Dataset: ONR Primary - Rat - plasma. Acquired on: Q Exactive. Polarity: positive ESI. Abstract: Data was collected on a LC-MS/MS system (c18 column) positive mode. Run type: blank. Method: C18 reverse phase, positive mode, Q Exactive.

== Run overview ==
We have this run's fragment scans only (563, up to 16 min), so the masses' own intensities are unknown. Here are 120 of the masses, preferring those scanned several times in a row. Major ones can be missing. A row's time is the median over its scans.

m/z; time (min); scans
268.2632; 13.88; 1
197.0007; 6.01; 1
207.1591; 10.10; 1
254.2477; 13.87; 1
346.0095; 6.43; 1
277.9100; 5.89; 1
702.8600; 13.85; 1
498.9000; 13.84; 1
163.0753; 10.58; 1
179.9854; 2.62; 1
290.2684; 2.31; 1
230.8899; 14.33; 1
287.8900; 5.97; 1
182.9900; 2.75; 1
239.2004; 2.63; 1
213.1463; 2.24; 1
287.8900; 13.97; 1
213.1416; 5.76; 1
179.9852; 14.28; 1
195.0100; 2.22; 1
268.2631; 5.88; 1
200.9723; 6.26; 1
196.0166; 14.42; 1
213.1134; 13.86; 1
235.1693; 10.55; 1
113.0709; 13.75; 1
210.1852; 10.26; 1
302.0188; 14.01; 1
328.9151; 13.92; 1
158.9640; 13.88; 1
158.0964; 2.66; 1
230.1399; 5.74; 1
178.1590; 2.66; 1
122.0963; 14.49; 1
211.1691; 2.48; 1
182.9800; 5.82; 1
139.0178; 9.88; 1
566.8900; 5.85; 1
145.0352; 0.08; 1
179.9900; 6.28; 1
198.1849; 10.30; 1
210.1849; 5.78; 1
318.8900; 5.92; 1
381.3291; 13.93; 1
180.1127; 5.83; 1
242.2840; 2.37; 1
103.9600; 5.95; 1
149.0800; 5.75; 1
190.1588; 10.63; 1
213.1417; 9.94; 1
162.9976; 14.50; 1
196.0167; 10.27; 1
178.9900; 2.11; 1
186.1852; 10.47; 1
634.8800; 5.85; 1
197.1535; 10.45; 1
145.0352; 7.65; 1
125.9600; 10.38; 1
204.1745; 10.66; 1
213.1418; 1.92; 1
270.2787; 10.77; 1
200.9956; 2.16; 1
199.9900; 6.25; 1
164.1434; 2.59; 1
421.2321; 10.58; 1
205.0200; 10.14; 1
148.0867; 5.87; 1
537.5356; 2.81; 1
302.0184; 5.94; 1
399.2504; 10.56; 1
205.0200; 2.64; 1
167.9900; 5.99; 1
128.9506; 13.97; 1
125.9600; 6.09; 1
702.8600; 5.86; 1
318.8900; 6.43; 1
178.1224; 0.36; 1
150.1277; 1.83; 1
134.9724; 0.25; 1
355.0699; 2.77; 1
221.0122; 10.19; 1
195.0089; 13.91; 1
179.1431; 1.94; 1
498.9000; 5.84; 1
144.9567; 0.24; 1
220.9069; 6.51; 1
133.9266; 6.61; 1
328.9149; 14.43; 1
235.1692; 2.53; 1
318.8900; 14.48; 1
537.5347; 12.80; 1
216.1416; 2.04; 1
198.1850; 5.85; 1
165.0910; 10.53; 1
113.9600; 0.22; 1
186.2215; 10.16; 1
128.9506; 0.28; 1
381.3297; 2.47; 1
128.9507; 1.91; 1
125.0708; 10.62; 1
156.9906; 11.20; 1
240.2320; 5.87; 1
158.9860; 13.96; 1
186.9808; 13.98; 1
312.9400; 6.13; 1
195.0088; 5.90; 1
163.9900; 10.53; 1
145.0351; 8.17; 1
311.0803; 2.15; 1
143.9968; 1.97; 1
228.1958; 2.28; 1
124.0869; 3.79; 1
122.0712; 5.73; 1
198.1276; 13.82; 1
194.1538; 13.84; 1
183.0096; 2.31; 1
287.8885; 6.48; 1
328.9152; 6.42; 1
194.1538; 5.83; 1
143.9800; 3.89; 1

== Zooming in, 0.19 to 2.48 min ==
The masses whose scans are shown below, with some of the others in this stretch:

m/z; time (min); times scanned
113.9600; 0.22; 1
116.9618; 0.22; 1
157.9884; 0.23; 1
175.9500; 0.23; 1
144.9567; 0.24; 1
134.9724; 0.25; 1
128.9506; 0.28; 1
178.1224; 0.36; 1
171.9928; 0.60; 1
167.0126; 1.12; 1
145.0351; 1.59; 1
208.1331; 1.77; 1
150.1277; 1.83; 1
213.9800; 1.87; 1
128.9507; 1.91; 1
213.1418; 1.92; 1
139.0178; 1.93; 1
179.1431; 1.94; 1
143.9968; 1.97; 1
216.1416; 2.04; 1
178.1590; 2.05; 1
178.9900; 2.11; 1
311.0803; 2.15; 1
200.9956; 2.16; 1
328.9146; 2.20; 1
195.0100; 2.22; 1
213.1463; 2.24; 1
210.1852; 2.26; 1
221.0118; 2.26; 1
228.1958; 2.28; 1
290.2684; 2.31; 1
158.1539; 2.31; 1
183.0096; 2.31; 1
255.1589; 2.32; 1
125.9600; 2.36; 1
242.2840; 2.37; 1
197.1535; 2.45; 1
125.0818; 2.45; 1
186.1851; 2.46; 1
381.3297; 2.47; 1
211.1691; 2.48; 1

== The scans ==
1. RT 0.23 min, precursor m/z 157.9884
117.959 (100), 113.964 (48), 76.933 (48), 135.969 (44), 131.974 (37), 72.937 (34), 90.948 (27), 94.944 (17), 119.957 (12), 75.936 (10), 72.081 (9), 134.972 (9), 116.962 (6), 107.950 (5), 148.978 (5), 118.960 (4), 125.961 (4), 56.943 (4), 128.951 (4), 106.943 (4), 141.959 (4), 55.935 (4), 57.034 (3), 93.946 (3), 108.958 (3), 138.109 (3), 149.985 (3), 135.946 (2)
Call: Reads as inorganic or metal-containing ion.

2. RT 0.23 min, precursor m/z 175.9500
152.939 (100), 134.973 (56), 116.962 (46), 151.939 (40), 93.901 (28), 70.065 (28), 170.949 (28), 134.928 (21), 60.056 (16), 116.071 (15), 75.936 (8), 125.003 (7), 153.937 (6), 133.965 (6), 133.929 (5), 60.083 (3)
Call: Reads as inorganic or metal-containing ion.

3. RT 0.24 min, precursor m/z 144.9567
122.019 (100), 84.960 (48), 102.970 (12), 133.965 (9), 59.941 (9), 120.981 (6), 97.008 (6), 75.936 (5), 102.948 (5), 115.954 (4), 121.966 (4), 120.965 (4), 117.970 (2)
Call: Reads as inorganic or metal-containing ion.

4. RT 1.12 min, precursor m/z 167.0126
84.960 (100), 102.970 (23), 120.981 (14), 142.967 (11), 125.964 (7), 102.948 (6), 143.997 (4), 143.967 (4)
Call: Reads as inorganic or metal-containing ion.

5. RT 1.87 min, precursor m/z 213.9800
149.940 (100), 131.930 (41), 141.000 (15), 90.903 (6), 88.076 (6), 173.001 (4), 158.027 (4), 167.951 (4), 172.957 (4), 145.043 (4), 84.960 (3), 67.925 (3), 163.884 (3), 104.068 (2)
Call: Reads as inorganic or metal-containing ion.

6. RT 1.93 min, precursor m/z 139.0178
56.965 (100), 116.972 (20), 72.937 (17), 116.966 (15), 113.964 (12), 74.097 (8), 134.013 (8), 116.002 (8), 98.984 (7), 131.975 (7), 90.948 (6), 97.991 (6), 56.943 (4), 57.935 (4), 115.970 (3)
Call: Reads as inorganic or metal-containing ion.

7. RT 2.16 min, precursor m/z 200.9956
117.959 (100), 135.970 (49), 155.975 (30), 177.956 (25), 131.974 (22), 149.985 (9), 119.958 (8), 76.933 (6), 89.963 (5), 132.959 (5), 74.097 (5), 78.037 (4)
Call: Reads as inorganic or metal-containing ion.

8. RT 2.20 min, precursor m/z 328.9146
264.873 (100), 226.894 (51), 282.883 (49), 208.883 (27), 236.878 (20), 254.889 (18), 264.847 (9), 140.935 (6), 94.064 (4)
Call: Reads as inorganic or metal-containing ion.

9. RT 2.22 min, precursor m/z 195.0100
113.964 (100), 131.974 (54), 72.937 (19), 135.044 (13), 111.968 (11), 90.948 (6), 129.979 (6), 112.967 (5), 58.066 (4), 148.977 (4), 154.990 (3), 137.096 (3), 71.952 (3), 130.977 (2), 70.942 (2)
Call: Reads as inorganic or metal-containing ion.

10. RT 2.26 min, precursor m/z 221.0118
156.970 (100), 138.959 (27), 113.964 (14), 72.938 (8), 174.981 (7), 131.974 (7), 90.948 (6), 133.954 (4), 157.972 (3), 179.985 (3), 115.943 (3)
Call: Reads as inorganic or metal-containing ion.

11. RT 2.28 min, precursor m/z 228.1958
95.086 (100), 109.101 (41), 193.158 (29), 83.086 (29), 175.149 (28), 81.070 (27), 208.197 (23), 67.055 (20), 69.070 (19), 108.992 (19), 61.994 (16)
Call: The ion is C13H26NO2+.

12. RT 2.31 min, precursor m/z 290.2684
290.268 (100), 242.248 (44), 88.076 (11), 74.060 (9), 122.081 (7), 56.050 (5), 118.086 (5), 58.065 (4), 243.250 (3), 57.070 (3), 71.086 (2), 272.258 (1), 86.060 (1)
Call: Peaks explained: 242.248 C15H32NO+, 88.076 C4H10NO+, 74.060 C3H8NO+. [M+H]+ of C16H35NO3; a weak lead is N,N-bis(2-hydroxyethyl)dodecan-1-amine oxide, CCCCCCCCCCCC[N+]([O-])(CCO)CCO or something close to it.
Candidates for C16H35NO3 [M+H]+, with the chance of each: N,N-bis(2-hydroxyethyl)dodecan-1-amine oxide, CCCCCCCCCCCC[N+]([O-])(CCO)CCO 0.31; something else 0.69

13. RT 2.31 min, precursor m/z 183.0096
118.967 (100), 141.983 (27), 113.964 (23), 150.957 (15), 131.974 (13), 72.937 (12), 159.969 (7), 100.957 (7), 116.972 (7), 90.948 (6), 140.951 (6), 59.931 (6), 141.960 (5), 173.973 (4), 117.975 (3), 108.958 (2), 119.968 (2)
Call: Reads as inorganic or metal-containing ion.

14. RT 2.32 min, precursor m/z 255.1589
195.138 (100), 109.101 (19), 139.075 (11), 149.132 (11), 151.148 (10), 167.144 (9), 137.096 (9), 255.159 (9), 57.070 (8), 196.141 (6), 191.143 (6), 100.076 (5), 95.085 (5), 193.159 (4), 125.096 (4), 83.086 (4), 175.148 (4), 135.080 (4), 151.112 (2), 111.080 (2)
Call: Peaks explained: 195.138 C12H19O2+, 109.101 C8H13+. The ion is C14H23O4+.

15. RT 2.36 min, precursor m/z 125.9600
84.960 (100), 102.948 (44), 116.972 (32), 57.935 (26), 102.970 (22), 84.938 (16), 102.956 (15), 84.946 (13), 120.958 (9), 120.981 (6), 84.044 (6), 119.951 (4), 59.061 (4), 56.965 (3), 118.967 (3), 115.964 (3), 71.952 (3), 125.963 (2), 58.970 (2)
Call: Reads as inorganic or metal-containing ion.

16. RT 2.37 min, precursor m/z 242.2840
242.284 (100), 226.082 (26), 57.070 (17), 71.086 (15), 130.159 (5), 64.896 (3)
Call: The ion is C16H36N+.

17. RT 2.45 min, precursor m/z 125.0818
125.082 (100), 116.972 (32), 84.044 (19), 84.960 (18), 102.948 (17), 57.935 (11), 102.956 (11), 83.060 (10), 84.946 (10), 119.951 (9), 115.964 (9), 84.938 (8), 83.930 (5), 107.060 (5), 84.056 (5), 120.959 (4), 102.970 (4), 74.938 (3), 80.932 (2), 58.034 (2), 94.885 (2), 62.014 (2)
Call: Assigned product ions: 84.056 C3H6N3+, 83.060 C4H7N2+. Tentative composition C5H9N4+.

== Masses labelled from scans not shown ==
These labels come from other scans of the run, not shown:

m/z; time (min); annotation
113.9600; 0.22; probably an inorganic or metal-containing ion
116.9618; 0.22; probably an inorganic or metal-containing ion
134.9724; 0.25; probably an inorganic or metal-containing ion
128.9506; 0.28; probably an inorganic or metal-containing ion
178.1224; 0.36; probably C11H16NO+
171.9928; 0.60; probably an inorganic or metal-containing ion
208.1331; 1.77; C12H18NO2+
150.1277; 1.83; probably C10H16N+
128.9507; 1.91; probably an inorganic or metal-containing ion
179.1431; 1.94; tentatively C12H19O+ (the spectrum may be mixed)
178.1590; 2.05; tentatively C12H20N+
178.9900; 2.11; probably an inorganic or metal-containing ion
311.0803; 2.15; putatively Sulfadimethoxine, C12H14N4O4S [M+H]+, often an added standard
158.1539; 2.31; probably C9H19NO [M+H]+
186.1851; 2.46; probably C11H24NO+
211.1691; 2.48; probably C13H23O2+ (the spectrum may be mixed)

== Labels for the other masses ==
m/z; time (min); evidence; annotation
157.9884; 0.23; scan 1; probably an inorganic or metal-containing ion
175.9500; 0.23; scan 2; probably an inorganic or metal-containing ion
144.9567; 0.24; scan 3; probably an inorganic or metal-containing ion
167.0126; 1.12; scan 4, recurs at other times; probably an inorganic or metal-containing ion (perhaps background, or a peak's tail)
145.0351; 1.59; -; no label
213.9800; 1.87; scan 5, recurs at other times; probably an inorganic or metal-containing ion (perhaps background, or a peak's tail)
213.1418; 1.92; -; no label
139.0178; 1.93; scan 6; probably an inorganic or metal-containing ion
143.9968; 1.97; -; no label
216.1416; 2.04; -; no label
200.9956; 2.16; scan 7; probably an inorganic or metal-containing ion
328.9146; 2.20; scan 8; probably an inorganic or metal-containing ion
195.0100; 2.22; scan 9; probably an inorganic or metal-containing ion
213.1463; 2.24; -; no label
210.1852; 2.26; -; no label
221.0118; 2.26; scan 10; probably an inorganic or metal-containing ion
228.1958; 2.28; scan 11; C13H26NO2+
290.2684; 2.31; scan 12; tentatively N,N-bis(2-hydroxyethyl)dodecan-1-amine oxide or an isomer, C16H35NO3 [M+H]+, usually a lab contaminant
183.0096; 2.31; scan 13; probably an inorganic or metal-containing ion
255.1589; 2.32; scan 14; C14H23O4+
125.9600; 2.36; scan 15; probably an inorganic or metal-containing ion
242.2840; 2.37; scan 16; C16H36N+
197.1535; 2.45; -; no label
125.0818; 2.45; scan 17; tentatively C5H9N4+
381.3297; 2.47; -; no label